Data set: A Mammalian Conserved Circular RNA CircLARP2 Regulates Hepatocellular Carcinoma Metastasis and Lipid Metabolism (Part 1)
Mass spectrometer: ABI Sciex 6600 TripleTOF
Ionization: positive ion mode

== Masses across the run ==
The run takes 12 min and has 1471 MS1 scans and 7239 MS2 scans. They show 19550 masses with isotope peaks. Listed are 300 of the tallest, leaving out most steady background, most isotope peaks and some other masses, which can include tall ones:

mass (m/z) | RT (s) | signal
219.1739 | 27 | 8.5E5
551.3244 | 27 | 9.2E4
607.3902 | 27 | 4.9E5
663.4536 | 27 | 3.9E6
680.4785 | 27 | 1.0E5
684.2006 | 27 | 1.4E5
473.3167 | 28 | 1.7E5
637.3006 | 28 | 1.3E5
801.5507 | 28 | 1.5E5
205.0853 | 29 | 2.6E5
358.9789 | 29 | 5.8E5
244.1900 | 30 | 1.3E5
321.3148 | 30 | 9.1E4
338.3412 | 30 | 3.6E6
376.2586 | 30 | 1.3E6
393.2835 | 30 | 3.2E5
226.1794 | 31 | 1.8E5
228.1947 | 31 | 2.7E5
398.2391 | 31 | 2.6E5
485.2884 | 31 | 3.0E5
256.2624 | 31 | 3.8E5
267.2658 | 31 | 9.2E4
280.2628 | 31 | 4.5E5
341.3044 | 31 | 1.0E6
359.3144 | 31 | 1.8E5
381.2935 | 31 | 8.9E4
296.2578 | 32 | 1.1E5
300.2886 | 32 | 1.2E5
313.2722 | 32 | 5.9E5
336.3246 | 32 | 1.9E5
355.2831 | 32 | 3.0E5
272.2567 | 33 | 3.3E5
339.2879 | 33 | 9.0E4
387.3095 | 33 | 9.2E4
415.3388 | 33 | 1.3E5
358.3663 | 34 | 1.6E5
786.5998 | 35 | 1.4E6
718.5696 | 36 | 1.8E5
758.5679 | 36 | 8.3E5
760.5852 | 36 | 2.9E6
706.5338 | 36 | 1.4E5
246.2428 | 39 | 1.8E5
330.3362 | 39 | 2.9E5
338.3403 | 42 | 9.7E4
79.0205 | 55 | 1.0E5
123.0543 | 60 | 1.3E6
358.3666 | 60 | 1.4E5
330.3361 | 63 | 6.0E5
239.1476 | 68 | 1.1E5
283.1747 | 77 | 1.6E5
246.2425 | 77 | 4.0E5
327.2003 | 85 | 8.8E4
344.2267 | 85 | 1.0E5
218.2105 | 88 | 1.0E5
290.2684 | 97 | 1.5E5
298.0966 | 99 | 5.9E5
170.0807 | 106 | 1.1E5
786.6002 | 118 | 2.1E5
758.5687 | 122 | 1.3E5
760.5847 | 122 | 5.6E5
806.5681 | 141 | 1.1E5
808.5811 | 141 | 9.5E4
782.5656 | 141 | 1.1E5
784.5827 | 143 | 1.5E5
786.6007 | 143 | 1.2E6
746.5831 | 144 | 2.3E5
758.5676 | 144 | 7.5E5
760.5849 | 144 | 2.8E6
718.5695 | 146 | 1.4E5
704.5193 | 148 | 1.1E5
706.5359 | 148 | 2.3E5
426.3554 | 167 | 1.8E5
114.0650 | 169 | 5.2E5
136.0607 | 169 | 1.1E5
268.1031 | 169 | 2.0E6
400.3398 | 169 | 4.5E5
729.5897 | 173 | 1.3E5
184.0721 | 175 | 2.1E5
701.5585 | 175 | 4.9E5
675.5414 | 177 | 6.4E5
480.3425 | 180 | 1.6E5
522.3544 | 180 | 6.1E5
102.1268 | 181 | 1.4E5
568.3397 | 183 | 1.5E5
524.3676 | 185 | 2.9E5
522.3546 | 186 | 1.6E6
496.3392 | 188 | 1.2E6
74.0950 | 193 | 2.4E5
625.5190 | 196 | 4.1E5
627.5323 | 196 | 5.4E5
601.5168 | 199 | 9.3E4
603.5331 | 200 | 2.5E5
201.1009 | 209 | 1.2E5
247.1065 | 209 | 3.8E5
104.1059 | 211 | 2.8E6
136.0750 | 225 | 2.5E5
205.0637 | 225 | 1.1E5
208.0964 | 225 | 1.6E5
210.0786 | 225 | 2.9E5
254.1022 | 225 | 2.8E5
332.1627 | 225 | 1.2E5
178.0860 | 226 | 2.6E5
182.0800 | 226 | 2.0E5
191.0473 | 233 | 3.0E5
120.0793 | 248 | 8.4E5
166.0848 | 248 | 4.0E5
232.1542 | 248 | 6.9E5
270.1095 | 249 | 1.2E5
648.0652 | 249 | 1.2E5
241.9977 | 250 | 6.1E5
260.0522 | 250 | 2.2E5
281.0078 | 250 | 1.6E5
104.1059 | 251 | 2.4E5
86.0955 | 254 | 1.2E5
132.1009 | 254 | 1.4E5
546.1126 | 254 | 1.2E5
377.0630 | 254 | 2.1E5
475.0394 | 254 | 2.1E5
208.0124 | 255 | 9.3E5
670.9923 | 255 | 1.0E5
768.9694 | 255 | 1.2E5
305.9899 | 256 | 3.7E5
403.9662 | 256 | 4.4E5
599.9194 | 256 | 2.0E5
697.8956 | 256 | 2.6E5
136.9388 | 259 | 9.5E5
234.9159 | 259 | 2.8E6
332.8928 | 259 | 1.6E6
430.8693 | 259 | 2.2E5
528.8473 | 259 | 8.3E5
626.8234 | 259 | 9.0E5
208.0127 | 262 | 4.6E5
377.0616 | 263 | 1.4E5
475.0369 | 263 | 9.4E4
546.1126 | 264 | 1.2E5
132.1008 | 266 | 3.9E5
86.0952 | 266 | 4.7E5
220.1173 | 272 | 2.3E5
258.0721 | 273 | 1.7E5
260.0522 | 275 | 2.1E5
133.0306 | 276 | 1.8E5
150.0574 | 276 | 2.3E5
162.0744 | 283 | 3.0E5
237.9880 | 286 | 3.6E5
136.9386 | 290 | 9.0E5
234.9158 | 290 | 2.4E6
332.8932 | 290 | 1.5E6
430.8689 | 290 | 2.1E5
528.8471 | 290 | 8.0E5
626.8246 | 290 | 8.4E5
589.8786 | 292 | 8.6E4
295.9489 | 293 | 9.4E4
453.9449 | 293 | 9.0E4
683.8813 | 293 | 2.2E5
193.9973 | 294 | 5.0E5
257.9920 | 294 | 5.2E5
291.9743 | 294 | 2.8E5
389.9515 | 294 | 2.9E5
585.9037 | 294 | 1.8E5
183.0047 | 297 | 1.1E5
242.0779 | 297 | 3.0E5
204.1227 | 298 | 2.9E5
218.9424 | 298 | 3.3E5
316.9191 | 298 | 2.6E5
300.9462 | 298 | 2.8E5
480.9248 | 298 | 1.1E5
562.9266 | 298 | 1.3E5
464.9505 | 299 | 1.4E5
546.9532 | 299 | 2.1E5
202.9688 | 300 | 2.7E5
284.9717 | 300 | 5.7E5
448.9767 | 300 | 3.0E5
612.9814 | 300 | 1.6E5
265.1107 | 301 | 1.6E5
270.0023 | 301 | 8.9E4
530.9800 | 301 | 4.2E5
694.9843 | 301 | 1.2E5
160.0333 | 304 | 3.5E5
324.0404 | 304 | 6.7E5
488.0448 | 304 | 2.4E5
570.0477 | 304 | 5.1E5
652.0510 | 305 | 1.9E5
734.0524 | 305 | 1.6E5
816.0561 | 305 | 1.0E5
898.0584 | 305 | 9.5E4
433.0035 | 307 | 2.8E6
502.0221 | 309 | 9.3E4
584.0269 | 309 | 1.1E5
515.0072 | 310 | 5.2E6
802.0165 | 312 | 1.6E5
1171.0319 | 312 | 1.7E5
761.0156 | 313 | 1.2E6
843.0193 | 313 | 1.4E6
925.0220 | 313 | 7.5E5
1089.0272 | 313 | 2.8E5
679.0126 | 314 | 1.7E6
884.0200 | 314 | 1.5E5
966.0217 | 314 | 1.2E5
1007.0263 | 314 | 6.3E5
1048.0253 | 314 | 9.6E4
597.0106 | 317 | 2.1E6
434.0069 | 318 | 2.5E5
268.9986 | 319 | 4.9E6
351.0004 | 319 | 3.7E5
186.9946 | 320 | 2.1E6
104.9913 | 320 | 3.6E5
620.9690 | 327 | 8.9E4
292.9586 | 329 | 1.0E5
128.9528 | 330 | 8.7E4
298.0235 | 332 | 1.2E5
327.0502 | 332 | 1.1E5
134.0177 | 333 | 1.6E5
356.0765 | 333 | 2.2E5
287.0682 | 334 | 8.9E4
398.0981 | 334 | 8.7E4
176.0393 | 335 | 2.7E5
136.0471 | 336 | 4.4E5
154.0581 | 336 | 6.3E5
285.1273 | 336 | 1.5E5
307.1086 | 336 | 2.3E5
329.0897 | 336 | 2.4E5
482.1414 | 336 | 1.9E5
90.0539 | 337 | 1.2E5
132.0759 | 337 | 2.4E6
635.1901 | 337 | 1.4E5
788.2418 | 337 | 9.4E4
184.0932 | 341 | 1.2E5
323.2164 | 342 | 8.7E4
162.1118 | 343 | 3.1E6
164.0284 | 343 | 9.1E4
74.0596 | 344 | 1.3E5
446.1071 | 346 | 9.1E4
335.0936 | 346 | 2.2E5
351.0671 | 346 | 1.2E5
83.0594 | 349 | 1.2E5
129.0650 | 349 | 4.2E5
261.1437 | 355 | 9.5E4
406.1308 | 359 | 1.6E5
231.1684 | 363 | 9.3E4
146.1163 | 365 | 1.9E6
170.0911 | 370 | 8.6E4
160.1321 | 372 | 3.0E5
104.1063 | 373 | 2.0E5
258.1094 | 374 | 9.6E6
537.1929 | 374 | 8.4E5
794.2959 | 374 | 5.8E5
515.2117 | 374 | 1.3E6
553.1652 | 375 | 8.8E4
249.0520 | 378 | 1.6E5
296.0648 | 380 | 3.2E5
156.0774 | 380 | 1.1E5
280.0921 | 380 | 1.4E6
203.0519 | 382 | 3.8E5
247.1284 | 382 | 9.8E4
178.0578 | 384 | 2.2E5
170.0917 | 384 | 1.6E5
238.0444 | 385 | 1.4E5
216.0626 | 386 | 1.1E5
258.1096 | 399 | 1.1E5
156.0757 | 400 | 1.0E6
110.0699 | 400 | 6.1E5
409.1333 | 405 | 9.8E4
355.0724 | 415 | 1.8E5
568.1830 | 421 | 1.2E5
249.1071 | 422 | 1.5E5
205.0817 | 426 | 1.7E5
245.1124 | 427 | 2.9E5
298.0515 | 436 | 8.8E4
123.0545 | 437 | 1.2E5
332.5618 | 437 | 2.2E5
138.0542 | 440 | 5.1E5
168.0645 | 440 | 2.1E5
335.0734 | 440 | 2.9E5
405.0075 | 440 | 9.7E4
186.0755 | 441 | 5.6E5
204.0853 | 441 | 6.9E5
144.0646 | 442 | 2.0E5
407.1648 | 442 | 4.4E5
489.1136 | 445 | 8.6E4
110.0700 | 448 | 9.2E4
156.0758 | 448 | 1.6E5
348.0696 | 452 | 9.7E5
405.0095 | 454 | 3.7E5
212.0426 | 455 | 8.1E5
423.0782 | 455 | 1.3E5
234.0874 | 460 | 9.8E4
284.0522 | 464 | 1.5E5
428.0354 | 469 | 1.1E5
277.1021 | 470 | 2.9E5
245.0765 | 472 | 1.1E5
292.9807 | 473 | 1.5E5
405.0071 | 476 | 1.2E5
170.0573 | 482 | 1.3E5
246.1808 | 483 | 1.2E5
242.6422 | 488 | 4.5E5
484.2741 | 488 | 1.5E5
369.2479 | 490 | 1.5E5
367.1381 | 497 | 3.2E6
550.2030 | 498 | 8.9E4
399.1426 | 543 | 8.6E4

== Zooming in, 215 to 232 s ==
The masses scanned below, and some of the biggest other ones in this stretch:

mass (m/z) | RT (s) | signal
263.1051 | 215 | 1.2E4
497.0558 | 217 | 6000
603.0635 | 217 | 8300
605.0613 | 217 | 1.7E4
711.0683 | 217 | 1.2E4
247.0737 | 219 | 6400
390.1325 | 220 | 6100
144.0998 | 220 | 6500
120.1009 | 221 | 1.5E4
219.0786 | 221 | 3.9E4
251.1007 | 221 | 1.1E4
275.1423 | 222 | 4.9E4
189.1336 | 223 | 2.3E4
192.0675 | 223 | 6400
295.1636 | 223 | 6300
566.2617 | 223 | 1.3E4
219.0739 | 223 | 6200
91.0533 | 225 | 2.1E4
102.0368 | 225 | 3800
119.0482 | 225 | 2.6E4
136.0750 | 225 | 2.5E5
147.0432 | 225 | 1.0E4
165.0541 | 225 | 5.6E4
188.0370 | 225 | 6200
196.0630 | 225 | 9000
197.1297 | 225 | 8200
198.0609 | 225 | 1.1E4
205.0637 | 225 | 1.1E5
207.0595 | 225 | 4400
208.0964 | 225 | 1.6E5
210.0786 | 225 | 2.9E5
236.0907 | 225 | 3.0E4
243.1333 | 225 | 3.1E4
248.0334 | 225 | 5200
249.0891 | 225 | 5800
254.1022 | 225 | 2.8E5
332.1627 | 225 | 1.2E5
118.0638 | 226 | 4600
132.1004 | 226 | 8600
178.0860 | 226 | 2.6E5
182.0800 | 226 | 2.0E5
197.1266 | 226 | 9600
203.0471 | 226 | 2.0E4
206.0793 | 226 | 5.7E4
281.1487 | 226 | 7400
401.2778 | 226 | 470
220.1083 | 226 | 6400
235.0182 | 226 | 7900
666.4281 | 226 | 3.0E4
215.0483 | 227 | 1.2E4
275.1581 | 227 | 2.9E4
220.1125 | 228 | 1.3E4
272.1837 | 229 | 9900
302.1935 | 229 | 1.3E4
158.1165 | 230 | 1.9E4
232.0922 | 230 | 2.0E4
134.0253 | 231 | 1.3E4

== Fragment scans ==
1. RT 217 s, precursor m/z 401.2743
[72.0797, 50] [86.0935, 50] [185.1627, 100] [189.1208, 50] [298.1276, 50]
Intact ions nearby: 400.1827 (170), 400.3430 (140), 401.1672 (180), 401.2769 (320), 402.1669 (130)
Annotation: Tentative composition C19H37N4O5+. Some main peaks are unassigned, so the spectrum may be mixed. The spectrum may be mixed.

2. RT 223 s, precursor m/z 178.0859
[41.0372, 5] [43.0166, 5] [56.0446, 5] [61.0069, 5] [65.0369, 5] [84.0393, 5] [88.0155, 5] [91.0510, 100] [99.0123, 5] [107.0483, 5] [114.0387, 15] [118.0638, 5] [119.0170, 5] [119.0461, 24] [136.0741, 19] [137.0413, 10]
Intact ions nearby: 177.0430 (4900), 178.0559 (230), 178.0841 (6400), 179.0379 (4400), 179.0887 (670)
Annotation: The ion is C10H12NO2+. A better scan would help confirm this. Some main peaks are unassigned, so the spectrum may be mixed.

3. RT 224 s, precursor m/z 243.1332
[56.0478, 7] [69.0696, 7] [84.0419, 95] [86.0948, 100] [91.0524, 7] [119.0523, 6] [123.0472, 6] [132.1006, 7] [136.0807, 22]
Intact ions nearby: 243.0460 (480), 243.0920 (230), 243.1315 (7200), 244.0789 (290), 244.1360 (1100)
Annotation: The ion is C11H19N2O4+. A better scan would help confirm this. Some main peaks are unassigned, so the spectrum may be mixed.

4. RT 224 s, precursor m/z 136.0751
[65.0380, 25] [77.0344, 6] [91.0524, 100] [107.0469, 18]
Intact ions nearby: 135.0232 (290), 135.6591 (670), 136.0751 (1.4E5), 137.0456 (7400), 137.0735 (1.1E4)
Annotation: The ion is C8H10NO+. A better scan would help confirm this. Some main peaks are unassigned, so the spectrum may be mixed.

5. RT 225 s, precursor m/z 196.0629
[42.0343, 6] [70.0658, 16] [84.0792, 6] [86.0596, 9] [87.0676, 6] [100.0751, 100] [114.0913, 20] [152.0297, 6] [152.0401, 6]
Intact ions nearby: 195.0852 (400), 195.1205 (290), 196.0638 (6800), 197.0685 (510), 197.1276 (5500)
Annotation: Formula C6H13NO4S, ion [M+H]+. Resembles MES (O=S(=O)(O)CCN1CCOCC1) but not peak for peak; possibly an isomer.
Assigned peaks:
  114.0913: C6H12NO+
  100.0751: C5H10NO+
  86.0596: C4H8NO+
  70.0658: C4H8N+
  42.0343: C2H4N+

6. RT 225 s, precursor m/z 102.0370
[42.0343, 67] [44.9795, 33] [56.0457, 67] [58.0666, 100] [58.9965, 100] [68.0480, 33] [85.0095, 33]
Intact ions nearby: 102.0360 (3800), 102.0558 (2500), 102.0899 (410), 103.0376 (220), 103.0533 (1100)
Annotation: Tentative composition C4H8NS+. May be an in-source fragment.

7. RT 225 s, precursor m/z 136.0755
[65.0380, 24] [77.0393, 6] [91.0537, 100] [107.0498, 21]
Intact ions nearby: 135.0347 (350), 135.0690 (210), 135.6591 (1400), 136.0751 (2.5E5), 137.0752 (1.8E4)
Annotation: The ion is C8H10NO+. May be an in-source fragment. (p = 1.00).
Assigned peaks:
  107.0498: C7H7O+
  91.0537: C7H7+
  77.0393: C6H5+
  65.0380: C5H5+

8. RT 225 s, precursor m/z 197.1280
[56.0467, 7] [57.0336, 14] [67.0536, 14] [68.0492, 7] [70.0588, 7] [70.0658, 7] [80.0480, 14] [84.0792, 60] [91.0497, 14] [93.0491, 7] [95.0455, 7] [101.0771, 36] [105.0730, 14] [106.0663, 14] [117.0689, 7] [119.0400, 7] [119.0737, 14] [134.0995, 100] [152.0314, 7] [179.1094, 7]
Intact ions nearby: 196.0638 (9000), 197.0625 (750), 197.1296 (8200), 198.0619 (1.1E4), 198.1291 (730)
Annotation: Tentative composition C10H17N2O2+. Some main peaks are unassigned, so the spectrum may be mixed.

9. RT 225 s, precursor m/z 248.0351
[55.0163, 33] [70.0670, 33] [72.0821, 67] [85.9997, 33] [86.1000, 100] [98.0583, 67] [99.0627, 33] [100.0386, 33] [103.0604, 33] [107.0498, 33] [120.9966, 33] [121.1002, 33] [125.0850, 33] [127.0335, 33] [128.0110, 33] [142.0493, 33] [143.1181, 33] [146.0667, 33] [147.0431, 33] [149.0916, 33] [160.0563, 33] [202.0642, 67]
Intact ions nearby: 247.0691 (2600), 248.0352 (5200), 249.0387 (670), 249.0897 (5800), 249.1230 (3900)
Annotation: The ion is C7H15KNO4S+. This ion alone may not settle the call. Some main peaks are unassigned, so the spectrum may be mixed.

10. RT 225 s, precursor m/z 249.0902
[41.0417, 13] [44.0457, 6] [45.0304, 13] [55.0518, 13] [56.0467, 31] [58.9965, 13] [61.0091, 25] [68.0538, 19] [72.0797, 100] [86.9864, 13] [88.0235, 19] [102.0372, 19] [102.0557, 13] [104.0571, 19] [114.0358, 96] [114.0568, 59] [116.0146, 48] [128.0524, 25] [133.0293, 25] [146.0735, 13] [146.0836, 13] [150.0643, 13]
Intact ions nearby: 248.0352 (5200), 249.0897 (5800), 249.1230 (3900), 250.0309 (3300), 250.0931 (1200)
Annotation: Tentative composition C9H17N2O4S+. A better scan would help confirm this. (p = 0.72).
Assigned peaks:
  133.0293: C8H5O2+
  128.0524: C6H10NS+
  114.0358: C5H8NS+
  102.0557: C4H8NO2+
  102.0372: C4H8NS+
  72.0797: C4H10N+

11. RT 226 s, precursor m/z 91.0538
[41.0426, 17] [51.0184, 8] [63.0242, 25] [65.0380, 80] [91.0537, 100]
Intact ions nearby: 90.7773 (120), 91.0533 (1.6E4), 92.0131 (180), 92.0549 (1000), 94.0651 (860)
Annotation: Elutes with scan 7, whose fragments include this mass, so it may be a piece formed before the scan. Going by this scan only: The ion is C7H7+. May be an in-source fragment. (p = 0.99).
Assigned peaks:
  91.0537: C7H7+ (precursor)
  65.0380: C5H5+
  63.0242: C5H3+

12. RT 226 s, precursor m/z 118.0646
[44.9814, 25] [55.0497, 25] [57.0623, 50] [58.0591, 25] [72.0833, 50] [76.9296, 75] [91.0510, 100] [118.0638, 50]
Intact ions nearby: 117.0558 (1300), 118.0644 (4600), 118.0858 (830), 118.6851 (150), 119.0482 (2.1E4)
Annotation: The ion is C8H8N+. This ion alone may not settle the call. Some main peaks are unassigned, so the spectrum may be mixed.

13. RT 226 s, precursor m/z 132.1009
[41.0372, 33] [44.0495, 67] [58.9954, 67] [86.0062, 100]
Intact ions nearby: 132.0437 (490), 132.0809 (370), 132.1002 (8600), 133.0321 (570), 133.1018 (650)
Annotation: The ion is C6H14NO2+. Some main peaks are unassigned, so the spectrum may be mixed.

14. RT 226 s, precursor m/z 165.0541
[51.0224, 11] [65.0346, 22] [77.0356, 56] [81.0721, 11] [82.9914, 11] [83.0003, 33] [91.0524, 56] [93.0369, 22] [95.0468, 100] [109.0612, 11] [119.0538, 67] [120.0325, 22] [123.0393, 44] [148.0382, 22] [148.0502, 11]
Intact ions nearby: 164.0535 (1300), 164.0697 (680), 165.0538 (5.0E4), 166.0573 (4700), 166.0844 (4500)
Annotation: The ion is C9H9O3+. This ion alone may not settle the call. Some main peaks are unassigned, so the spectrum may be mixed.

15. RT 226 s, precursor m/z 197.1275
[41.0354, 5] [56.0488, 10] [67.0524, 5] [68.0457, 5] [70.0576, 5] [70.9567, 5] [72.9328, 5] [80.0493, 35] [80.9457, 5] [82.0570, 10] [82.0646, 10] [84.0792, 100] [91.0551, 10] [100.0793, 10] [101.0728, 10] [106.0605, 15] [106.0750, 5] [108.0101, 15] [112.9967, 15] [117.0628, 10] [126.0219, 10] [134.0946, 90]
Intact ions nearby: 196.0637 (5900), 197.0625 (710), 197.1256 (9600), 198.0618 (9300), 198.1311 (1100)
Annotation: The ion is C10H17N2O2+. A better scan would help confirm this. Some main peaks are unassigned, so the spectrum may be mixed.

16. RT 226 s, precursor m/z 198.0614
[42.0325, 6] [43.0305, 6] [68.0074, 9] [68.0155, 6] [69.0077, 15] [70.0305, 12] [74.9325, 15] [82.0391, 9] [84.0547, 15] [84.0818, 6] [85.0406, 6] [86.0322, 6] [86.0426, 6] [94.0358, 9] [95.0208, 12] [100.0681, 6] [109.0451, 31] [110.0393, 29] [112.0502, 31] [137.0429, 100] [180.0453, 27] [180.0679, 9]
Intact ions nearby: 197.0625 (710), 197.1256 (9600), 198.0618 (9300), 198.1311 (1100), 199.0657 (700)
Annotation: Tentative composition C6H8N5O3+. The call may need more than this one scan. Some main peaks are unassigned, so the spectrum may be mixed.

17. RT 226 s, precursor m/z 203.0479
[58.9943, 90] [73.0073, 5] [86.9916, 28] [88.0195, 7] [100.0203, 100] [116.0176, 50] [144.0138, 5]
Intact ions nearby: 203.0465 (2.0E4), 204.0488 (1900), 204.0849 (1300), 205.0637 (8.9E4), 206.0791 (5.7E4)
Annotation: C7H11N2O3S+; most likely C7H10N2O3S as [M+H]+. No structure assigned. (p = 0.73).
Structure candidates for C7H10N2O3S [M+H]+, most likely first:
  CC1=NC(C(=O)NCC(=O)O)CS1 (in silico): 0.19
  other: 0.81
Assigned peaks:
  116.0176: C4H6NOS+
  100.0203: C4H6NS+
  58.9943: C2H3S+

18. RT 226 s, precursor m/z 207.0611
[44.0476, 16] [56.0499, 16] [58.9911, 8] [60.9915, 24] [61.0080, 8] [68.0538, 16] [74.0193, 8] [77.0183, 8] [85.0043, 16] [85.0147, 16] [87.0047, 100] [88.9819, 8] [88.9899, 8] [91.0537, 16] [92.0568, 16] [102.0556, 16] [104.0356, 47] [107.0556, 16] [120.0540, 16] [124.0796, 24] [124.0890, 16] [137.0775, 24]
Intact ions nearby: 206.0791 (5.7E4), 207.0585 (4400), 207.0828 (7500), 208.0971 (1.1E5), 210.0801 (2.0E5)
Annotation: The ion is C7H13N2O3S+. The selected precursor is its M+2 isotope peak. The spectrum may be mixed.

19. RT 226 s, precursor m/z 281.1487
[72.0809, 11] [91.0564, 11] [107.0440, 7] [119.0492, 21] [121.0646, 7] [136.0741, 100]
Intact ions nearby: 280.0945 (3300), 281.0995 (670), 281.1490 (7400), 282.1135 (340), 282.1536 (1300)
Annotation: [M+H]+ of C14H20N2O4: Tyrosyl-Valine, CC(C)C(NC(=O)C(N)Cc1ccc(O)cc1)C(=O)O, or an isomer much like it. (p = 0.96).
Assigned peaks:
  121.0646: C8H9O+
  119.0492: C8H7O+
  107.0440: C2H7N2O3+
  72.0809: C4H10N+

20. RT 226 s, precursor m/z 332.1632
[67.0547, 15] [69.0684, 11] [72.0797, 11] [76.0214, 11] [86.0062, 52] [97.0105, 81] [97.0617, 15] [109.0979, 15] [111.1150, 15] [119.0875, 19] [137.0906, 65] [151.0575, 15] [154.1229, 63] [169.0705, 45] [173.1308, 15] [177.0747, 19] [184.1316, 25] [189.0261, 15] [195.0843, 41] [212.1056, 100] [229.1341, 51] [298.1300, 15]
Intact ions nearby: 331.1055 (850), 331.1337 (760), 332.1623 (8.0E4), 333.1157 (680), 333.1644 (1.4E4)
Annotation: Low-mass fragments fit 72.0797 C4H10N+, 67.0547 C5H7+. Formula candidates: C14H26N3O4S+ 0.14. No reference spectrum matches.

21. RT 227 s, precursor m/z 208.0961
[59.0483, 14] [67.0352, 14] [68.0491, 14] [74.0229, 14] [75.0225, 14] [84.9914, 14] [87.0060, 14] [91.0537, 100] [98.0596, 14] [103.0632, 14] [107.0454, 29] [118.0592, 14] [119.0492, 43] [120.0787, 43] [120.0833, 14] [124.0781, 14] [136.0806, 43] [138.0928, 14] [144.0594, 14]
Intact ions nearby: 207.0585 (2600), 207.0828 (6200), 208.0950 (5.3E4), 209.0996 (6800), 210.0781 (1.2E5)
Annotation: Tentative composition C11H14NO3+. (p = 0.72).
Assigned peaks:
  119.0492: C8H7O+
  98.0596: C5H8NO+
  91.0537: C7H7+
  84.9914: C3HO3+
  74.0229: C2H4NO2+
  68.0491: C4H6N+
  59.0483: C3H7O+

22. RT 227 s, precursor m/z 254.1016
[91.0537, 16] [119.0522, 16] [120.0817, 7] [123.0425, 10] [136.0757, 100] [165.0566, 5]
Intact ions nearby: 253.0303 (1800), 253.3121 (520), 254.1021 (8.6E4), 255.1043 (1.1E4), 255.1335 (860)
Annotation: Tentatively N-Lactoyl-tyrosine (N-Lac-Tyr), CC(O)C(=O)NC(Cc1ccc(O)cc1)C(=O)O (C12H15NO5, [M+H]+). (p = 0.67).
Structure candidates for C12H15NO5 [M+H]+, most likely first:
  N-Lactoyl-tyrosine (N-Lac-Tyr), CC(O)C(=O)NC(Cc1ccc(O)cc1)C(=O)O: 0.67
  other: 0.33
Assigned peaks:
  136.0757: C8H10NO+
  120.0817: C8H10N+
  91.0537: C7H7+

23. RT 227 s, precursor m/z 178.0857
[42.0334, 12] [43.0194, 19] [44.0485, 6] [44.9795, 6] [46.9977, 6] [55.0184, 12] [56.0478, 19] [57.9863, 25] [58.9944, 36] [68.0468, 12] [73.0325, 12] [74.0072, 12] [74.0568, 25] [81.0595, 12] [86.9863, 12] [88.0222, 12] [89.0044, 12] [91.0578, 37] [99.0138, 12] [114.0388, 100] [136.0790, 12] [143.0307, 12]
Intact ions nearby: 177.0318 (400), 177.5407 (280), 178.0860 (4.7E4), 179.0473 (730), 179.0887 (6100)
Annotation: Tentative composition C10H12NO2+. Some main peaks are unassigned, so the spectrum may be mixed.

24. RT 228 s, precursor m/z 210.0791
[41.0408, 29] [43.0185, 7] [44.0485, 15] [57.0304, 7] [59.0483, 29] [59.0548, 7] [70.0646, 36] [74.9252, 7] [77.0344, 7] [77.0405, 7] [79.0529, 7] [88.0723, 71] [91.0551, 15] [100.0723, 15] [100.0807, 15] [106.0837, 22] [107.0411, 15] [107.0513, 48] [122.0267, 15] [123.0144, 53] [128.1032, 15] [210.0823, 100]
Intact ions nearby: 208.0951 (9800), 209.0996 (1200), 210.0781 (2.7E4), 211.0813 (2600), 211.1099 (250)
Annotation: Low-mass fragments fit 91.0551 C7H7+, 70.0646 C4H8N+, 59.0483 C3H7O+, 44.0485 C2H6N+, 43.0185 C2H3O+. No confident formula. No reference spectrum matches.

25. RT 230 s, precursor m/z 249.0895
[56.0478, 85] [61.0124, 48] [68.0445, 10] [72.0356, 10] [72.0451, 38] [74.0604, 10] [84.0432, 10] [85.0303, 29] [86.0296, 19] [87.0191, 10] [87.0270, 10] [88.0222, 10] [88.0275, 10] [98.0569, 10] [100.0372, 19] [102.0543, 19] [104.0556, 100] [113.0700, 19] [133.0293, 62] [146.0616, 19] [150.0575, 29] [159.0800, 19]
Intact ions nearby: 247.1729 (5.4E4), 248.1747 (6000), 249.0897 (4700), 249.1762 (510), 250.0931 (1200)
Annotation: Low-mass fragments fit 102.0543 C4H8NO2+, 74.0604 C3H8NO+, 72.0451 C3H6NO+. No confident formula. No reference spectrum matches.

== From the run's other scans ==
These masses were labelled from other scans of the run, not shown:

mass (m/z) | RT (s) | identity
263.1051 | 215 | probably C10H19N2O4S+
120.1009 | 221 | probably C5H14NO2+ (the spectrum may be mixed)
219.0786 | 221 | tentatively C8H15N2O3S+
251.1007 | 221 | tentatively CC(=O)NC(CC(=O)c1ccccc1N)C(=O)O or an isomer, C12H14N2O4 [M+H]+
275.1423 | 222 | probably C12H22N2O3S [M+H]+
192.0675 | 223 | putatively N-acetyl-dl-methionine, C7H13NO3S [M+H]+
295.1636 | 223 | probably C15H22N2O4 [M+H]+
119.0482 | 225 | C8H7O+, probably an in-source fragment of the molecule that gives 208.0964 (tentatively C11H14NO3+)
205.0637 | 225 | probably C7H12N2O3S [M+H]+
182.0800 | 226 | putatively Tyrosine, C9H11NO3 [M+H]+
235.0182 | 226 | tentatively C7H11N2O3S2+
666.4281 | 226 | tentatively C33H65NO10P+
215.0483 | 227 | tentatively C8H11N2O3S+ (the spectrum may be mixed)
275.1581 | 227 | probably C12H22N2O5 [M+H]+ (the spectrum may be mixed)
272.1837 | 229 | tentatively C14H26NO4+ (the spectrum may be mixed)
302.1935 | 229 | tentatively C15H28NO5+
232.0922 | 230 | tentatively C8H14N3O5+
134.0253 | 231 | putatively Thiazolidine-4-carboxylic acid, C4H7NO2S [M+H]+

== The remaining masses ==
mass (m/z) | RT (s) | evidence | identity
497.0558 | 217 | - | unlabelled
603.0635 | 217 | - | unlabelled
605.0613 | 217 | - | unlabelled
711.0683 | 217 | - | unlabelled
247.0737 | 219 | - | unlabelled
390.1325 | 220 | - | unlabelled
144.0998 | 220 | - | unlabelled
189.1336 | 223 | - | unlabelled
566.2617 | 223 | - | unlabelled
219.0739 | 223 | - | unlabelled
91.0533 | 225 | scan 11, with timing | C7H7+, probably an in-source fragment of the molecule that gives 254.1022 (tentatively N-Lactoyl-tyrosine (N-Lac-Tyr))
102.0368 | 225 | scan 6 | tentatively C4H8NS+
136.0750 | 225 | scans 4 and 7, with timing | C8H10NO+, probably an in-source fragment of the molecule that gives 254.1022 (tentatively N-Lactoyl-tyrosine (N-Lac-Tyr))
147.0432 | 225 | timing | probably an in-source fragment of the molecule that gives 248.0334 (C7H15KNO4S+)
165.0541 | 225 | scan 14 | probably C9H9O3+ (the spectrum may be mixed)
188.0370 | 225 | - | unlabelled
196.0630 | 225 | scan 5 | tentatively MES or an isomer, C6H13NO4S [M+H]+, usually a lab contaminant
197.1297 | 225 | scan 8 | tentatively C10H17N2O2+ (the spectrum may be mixed)
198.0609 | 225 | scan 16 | tentatively C6H8N5O3+ (the spectrum may be mixed)
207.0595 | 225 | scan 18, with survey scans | probably an isotope peak of 205.0637
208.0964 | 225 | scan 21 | tentatively C11H14NO3+
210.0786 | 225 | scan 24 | unlabelled
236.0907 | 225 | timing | probably [M+H-H2O]+ of the molecule that gives 254.1022 (tentatively N-Lactoyl-tyrosine (N-Lac-Tyr))
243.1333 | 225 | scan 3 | probably C11H19N2O4+ (the spectrum may be mixed)
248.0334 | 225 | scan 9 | probably C7H15KNO4S+ (the spectrum may be mixed)
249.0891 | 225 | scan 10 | tentatively C9H17N2O4S+
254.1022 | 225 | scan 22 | tentatively N-Lactoyl-tyrosine (N-Lac-Tyr), C12H15NO5 [M+H]+
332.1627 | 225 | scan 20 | unlabelled
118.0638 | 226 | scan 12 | probably C8H8N+ (the spectrum may be mixed)
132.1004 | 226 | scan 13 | probably C6H14NO2+ (the spectrum may be mixed)
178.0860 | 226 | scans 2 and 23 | probably C10H12NO2+ (the spectrum may be mixed)
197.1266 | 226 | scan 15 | probably C10H17N2O2+ (the spectrum may be mixed)
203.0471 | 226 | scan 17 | probably C7H10N2O3S [M+H]+
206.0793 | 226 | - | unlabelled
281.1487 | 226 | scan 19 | Tyrosyl-Valine or an isomer, C14H20N2O4 [M+H]+
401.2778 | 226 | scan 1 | tentatively C19H37N4O5+ (the spectrum may be mixed)
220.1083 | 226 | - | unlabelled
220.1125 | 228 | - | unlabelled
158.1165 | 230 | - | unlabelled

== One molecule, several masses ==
- At 225 s, 4 masses probably come from one molecule, tentatively N-Lactoyl-tyrosine (N-Lac-Tyr) (C12H15NO5): 254.1022 [M+H]+, 236.0907 [M+H-H2O]+, 91.0533 fragment and 136.0750 fragment.